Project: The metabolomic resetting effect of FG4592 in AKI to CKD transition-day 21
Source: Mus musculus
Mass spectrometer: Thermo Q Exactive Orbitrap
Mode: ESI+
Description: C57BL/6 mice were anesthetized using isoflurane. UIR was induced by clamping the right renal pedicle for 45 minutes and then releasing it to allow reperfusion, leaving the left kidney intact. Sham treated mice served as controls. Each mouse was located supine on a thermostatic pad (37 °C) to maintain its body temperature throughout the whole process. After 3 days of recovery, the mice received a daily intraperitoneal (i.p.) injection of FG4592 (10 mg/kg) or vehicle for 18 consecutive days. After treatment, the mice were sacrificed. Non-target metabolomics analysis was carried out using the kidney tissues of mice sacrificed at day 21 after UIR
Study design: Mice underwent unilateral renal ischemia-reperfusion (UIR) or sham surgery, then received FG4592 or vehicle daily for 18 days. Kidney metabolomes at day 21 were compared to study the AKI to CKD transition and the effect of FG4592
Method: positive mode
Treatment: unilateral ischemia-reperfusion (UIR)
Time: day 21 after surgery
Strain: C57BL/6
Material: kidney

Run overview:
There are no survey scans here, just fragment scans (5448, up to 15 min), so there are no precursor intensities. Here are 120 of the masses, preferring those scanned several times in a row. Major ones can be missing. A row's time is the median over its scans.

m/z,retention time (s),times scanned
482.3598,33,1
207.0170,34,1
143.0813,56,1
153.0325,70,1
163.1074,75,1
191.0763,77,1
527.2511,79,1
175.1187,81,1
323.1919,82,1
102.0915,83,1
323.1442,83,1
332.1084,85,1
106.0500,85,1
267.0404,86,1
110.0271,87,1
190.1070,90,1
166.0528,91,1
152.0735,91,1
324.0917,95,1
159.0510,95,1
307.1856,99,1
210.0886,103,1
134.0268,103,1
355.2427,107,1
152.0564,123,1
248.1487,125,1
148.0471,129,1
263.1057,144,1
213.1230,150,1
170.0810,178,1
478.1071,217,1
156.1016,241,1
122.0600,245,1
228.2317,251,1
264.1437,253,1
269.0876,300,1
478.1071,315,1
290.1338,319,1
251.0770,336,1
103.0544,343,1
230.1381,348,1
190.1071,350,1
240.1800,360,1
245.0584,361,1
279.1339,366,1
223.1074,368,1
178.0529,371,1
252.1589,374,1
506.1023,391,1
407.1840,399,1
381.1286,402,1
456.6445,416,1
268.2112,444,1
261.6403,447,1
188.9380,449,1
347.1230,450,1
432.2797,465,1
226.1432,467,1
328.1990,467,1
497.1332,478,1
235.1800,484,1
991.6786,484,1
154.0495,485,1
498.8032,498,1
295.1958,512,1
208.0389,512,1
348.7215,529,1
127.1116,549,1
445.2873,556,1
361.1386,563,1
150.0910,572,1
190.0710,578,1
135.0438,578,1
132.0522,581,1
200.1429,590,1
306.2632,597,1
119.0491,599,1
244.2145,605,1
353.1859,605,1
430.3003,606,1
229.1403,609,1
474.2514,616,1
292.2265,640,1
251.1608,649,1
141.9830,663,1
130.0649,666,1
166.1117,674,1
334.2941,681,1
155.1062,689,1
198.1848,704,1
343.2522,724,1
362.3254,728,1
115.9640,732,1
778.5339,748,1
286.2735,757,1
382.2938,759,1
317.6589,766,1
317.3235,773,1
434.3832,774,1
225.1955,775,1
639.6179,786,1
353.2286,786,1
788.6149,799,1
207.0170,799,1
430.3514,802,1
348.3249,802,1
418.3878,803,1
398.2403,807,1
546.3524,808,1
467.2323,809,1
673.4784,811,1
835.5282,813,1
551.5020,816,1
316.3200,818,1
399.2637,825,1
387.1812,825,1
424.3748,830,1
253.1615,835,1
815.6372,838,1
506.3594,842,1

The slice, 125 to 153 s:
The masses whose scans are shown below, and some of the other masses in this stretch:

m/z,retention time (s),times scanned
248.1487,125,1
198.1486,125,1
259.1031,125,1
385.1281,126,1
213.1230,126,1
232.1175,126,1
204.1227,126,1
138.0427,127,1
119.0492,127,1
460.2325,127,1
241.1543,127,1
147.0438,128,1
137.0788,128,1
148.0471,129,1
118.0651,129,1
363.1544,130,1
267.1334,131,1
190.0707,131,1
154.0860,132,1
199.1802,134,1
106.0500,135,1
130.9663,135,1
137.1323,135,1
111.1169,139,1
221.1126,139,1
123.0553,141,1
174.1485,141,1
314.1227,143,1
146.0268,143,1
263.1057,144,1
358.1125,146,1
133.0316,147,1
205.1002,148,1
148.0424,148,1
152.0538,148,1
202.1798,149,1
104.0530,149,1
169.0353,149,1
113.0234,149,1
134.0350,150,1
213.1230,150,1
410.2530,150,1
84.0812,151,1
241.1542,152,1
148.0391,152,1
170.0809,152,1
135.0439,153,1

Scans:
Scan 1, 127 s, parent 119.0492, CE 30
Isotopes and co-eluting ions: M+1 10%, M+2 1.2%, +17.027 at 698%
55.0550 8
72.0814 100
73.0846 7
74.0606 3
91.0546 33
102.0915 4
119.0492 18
Best ion formula, uncertain: C8H7O+. Some main peaks are unassigned, so the spectrum may be mixed.

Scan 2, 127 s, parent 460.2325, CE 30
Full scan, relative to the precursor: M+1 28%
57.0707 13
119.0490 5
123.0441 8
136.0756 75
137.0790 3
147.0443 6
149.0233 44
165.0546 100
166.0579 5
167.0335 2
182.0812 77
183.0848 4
Formula candidates: C25H34NO7+ 0.87. If C25H34NO7+: fragments: 182.0812 C9H12NO3+, 165.0546 C9H9O3+, 149.0233 C8H5O3+, 147.0443 C9H7O2+, 123.0441 C7H7O2+, 119.0490 C8H7O+, 57.0707 C4H9+. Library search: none.

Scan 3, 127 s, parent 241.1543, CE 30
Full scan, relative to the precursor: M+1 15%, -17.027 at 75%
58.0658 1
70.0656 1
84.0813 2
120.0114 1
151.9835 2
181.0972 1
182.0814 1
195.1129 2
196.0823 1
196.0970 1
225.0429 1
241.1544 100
Best ion formula, uncertain: C12H21N2O3+. Confidence 0.56.
Peak assignments: 58.0658 C3H8N+ | 70.0656 C4H8N+ | 84.0813 C5H10N+ | 181.0972 C9H13N2O2+ loss of C3H8O | 182.0814 C9H12NO3+ loss of C3H9N | 195.1129 C10H15N2O2+ loss of C2H6O | 196.0970 C10H14NO3+ loss of C2H7N | 241.1544 precursor

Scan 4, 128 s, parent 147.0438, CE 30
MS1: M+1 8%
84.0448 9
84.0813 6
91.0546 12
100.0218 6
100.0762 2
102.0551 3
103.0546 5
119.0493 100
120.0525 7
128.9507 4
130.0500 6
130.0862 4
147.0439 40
Ion formula C9H7O2+; adduct and structure open. This scan alone may not settle the call. Confidence 0.98.
Peak assignments: 91.0546 C7H7+ loss of C2O2 | 103.0546 C8H7+ loss of CO2 | 119.0493 C8H7O+ loss of CO | 147.0439 precursor

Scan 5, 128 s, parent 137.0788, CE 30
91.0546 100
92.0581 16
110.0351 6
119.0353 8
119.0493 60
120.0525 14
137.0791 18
Ion formula C8H10NO+; adduct and structure open. What was isolated is the M+1 isotope of that ion. Confidence 0.98. The spectrum may be mixed.

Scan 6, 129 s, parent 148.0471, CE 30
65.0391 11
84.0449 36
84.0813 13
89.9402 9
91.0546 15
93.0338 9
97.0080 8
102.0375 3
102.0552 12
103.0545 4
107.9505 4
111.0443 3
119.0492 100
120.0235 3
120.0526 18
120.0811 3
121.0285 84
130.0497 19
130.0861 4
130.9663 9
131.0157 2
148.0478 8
Fragments with one fitting formula: 102.0552 C4H8NO2+, 84.0449 C4H6NO+. Commonly read as 84.0449 (glutamate or glutamine fragment), though other structures fit. No formula scored well. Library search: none.

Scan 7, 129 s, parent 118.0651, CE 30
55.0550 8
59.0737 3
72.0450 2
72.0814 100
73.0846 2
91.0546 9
Ion formula C8H8N+; adduct and structure open. Some main peaks are unassigned, so the spectrum may be mixed. The spectrum may be mixed.

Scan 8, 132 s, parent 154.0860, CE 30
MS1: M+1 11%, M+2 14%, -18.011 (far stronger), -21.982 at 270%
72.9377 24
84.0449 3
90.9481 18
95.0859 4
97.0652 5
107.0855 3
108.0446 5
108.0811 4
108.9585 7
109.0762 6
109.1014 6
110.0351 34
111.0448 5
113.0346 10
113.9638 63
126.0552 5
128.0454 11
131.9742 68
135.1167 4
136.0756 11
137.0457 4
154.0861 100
Best ion formula, uncertain: C8H12NO2+.

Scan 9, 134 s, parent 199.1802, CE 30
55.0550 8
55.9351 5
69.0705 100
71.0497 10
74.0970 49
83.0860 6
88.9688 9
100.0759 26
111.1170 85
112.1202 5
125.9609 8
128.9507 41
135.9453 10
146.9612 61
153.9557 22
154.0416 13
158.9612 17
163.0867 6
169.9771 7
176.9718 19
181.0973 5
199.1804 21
Likely formula C11H22N2O ([M+H]+, ion C11H23N2O+). Confidence 0.76. The spectrum may be mixed.
Peak assignments: 55.0550 C4H7+ | 69.0705 C5H9+ | 71.0497 C4H7O+ | 74.0970 C4H12N+ | 83.0860 C6H11+ | 100.0759 C5H10NO+ loss of C6H13N | 111.1170 C8H15+ loss of C3H8N2O | 199.1804 precursor

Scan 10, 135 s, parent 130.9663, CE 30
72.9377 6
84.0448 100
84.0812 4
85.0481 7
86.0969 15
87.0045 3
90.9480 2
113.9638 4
No formula scored well. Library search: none. The spectrum may be mixed.

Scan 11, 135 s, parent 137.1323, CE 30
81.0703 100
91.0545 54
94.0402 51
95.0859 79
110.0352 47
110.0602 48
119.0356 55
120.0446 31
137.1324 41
Ion formula C10H17+; adduct and structure open. The spectrum may be mixed.

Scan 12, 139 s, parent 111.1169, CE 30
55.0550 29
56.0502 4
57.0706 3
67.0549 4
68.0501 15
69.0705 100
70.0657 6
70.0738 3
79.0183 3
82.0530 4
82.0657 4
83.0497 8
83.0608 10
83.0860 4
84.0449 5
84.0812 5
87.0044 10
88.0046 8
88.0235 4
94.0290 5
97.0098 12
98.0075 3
Ion formula C8H15+; adduct and structure open. Confidence 0.92.
Peak assignments: 55.0550 C4H7+ loss of C4H8 | 67.0549 C5H7+ loss of C3H8 | 69.0705 C5H9+ loss of C3H6 | 83.0860 C6H11+ loss of C2H4

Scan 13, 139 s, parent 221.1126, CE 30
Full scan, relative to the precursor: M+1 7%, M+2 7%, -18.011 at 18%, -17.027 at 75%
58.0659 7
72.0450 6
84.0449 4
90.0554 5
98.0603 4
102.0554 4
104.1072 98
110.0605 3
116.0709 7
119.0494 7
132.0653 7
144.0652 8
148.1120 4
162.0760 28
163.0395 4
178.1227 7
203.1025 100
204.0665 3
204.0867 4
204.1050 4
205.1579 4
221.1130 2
Likely formula C8H16N2O5 ([M+H]+, ion C8H17N2O5+). Confidence 0.85.
Possible structures for C8H16N2O5 [M+H]+ (probability): 5-amino-2-(2,3-dihydroxypropylamino)-5-oxopentanoic acid, NC(=O)CCC(NCC(O)CO)C(=O)O 0.08 | CC(NC(CCC(N)=O)C(=O)O)C(O)O 0.06 | other 0.86
Peak assignments: 58.0659 C3H8N+ | 72.0450 C3H6NO+ | 84.0449 C4H6NO+ | 90.0554 C3H8NO2+ | 98.0603 C5H8NO+ | 102.0554 C4H8NO2+ | 104.1072 C5H14NO+ | 116.0709 C5H10NO2+ | 132.0653 C5H10NO3+ loss of C3H7NO2 | 144.0652 C6H10NO3+ loss of C2H7NO2 | 162.0760 C6H12NO4+ loss of C2H5NO | 203.1025 C8H15N2O4+ loss of H2O | 221.1130 precursor

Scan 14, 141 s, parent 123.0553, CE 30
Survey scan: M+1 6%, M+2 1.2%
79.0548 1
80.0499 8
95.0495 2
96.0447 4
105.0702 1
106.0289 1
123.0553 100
Ion formula C6H7N2O+; adduct and structure open. Confidence 1.00. Likely class: Pyridines and derivatives.
Peak assignments: 80.0499 C5H6N+ loss of HNCO | 96.0447 C5H6NO+ loss of HCN | 106.0289 C6H4NO+ loss of NH3 | 123.0553 precursor

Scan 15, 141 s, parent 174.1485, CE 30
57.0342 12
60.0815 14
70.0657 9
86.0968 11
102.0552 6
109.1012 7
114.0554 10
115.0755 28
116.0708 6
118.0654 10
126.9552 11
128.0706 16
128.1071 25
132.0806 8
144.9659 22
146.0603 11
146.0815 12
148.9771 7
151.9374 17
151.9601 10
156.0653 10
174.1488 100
Ion formula C9H20NO2+; adduct and structure open. The spectrum may be mixed.

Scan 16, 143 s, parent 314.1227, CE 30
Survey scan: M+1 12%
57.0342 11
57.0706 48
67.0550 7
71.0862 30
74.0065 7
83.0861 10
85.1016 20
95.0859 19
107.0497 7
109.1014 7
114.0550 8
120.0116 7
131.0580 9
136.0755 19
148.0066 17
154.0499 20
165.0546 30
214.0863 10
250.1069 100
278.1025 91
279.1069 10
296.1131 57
Likely formula C14H19NO7 ([M+H]+, ion C14H20NO7+). Confidence 0.97. Likely class: Carboxylic acids and derivatives.
Possible structures for C14H19NO7 [M+H]+ (probability): O=C(O)C(Cc1ccc(O)cc1)NCC1(O)OCC(O)C1O (in silico) 0.08 | O=C(O)C(Cc1ccc(O)cc1)NCC(=O)C(O)C(O)CO (in silico) 0.04 | other 0.88
Peak assignments: 57.0342 C3H5O+ | 57.0706 C4H9+ | 67.0550 C5H7+ | 71.0862 C5H11+ | 83.0861 C6H11+ | 85.1016 C6H13+ | 95.0859 C7H11+ | 107.0497 C7H7O+ | 109.1014 C8H13+ | 114.0550 C5H8NO2+ | 136.0755 C8H10NO+ | 154.0499 C7H8NO3+ | 165.0546 C9H9O3+ | 214.0863 C13H12NO2+ | 250.1069 C13H16NO4+ loss of CH2O2 + H2O | 278.1025 C14H16NO5+ loss of 2 H2O | 296.1131 C14H18NO6+ loss of H2O

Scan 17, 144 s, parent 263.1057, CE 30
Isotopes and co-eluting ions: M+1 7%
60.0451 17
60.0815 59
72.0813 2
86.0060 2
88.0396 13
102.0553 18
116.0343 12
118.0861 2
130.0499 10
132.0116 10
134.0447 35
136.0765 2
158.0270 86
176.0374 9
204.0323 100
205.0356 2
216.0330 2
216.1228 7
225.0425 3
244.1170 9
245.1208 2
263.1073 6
Precursor loses C3H9N to 204.0323. Fragments with one fitting formula: 130.0499 C5H8NO3+, 116.0343 C4H6NO3+, 102.0553 C4H8NO2+, 88.0396 C3H6NO2+. No formula scored well. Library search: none.

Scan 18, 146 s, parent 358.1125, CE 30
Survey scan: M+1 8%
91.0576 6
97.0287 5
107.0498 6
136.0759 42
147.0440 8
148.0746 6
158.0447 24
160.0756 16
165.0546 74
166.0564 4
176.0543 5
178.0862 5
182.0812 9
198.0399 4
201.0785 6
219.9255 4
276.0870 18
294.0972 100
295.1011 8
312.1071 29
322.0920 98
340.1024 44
Likely formula C15H19NO9 ([M+H]+, ion C15H20NO9+). Confidence 0.99. Likely class: Carboxylic acids and derivatives.
Possible structures for C15H19NO9 [M+H]+ (probability): O=C(O)C(Cc1ccc(O)cc1)NC(=O)C1OC(O)C(O)C(O)C1O (in silico) 0.16 | other 0.84
Peak assignments: 97.0287 C5H5O2+ | 107.0498 C7H7O+ | 136.0759 C8H10NO+ | 147.0440 C9H7O2+ | 158.0447 C6H8NO4+ | 160.0756 C10H10NO+ | 165.0546 C9H9O3+ | 178.0862 C10H12NO2+ | 182.0812 C9H12NO3+ | 198.0399 C8H8NO5+ | 276.0870 C14H14NO5+ | 294.0972 C14H16NO6+ loss of CH2O2 + H2O | 322.0920 C15H16NO7+ loss of 2 H2O | 340.1024 C15H18NO8+ loss of H2O

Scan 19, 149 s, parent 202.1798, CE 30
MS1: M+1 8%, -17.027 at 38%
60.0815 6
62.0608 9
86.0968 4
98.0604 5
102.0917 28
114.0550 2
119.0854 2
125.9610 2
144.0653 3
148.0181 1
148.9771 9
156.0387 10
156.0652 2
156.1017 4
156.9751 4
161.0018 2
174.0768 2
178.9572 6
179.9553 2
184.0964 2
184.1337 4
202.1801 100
Ion formula C11H24NO2+; adduct and structure open. Confidence 0.93.
Possible structures for C11H23NO2 [M+H]+ (probability): 4-Hydroxy-1-(2-hydroxyethyl)-2,2,6,6-tetramethylpiperidine, CC1(C)CC(O)CC(C)(C)N1CCO 0.20 | other 0.80
Peak assignments: 60.0815 C3H10N+ | 62.0608 C2H8NO+ | 86.0968 C5H12N+ | 98.0604 C5H8NO+ | 102.0917 C5H12NO+ | 202.1801 precursor

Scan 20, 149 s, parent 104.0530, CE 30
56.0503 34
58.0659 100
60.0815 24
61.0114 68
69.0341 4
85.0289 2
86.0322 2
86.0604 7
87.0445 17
Ion formula C4H10NS+; adduct and structure open. May be an in-source fragment. Confidence 1.00.
Peak assignments: 56.0503 C3H6N+ loss of CH4S | 58.0659 C3H8N+ loss of CH2S | 60.0815 C3H10N+ loss of CS | 61.0114 C2H5S+ loss of C2H5N

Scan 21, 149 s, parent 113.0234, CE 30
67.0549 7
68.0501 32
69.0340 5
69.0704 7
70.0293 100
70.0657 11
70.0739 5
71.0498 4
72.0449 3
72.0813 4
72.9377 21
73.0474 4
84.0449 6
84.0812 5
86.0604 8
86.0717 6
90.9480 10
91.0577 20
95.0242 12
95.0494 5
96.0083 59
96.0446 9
No formula scored well. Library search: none. The spectrum may be mixed.

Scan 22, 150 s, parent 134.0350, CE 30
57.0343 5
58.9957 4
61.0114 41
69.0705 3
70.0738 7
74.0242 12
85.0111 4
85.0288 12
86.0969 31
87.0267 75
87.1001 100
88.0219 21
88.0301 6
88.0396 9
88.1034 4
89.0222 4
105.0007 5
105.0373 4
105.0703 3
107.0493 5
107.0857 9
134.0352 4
Fragments with one fitting formula: 85.0288 C4H5O2+. No formula scored well. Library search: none. The spectrum may be mixed.

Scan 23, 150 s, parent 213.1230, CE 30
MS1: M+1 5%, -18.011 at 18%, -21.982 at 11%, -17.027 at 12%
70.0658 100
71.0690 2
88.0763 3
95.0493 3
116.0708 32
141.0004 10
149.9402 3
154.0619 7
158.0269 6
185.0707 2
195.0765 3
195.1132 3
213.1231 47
Likely formula C10H16N2O3 ([M+H]+, ion C10H17N2O3+). Confidence 0.98. Likely class: Carboxylic acids and derivatives.
Possible structures for C10H16N2O3 [M+H]+ (probability): Pro-Pro, O=C(O)C1CCCN1C(=O)C1CCCN1 0.24 | 1-(2-aminopent-4-enoyl)pyrrolidine-2-carboxylic acid, C=CCC(N)C(=O)N1CCCC1C(=O)O 0.06 | other 0.70
Peak assignments: 70.0658 C4H8N+ | 116.0708 C5H10NO2+ loss of C5H7NO | 213.1231 precursor

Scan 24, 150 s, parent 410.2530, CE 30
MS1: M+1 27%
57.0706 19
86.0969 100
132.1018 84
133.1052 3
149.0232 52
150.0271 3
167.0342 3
Best ion formula, uncertain: C22H36NO6+. Confidence 0.83.
Peak assignments: 57.0706 C4H9+ | 86.0969 C5H12N+ | 132.1018 C6H14NO2+ | 149.0232 C8H5O3+

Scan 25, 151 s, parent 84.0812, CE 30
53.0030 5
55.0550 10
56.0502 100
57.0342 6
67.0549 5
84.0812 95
Ion formula C5H10N+; adduct and structure open. Confidence 0.91.
Possible structures for C5H9N [M+H]+ (probability): Pentanenitrile, CCCCC#N 0.16 | 2-methyl-3-methylideneazetidine, C=C1CNC1C 0.04 | other 0.80
Peak assignments: 55.0550 C4H7+ loss of CH3N | 56.0502 C3H6N+ loss of C2H4 | 67.0549 C5H7+ loss of NH3 | 84.0812 precursor

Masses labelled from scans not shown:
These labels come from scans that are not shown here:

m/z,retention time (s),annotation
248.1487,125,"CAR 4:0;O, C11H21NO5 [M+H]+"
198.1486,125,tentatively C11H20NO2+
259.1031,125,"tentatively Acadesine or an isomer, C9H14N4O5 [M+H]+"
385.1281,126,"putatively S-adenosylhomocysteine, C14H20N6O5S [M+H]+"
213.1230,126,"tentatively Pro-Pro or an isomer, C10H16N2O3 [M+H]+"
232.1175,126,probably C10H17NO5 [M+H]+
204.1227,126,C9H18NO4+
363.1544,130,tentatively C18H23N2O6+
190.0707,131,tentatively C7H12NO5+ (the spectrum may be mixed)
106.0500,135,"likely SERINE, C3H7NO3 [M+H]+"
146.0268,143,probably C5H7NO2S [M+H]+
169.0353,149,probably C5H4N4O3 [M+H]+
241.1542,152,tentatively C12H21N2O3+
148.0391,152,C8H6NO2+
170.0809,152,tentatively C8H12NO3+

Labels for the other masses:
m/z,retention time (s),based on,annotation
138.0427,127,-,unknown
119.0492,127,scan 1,tentatively C8H7O+ (the spectrum may be mixed)
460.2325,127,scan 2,unknown
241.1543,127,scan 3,tentatively C12H21N2O3+
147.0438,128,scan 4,probably C9H7O2+
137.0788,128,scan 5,perhaps an isotope peak of C8H10NO+
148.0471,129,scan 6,unknown
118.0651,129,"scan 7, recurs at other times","probably C8H8N+ (the spectrum may be mixed) (perhaps background, or a peak's tail)"
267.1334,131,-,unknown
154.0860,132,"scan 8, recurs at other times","tentatively C8H12NO2+ (perhaps background, or a peak's tail)"
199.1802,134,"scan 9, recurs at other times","probably C11H22N2O [M+H]+ (the spectrum may be mixed) (perhaps background, or a peak's tail)"
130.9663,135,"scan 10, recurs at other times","unknown (perhaps background, or a peak's tail)"
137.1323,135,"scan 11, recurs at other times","probably C10H17+ (the spectrum may be mixed) (perhaps background, or a peak's tail)"
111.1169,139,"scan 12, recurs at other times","C8H15+ (perhaps background, or a peak's tail)"
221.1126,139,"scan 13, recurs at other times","probably C8H16N2O5 [M+H]+ (perhaps background, or a peak's tail)"
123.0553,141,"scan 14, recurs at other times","C6H7N2O+ (perhaps background, or a peak's tail)"
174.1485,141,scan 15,probably C9H20NO2+ (the spectrum may be mixed)
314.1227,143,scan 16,probably C14H19NO7 [M+H]+
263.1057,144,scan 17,unknown
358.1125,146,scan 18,probably C15H19NO9 [M+H]+
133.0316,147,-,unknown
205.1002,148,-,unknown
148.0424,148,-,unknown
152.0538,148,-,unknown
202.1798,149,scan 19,C11H24NO2+
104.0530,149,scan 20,C4H10NS+
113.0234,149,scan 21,unknown
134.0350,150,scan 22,unknown
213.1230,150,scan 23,probably C10H16N2O3 [M+H]+
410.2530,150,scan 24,tentatively C22H36NO6+
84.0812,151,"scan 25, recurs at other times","C5H10N+ (perhaps background, or a peak's tail)"
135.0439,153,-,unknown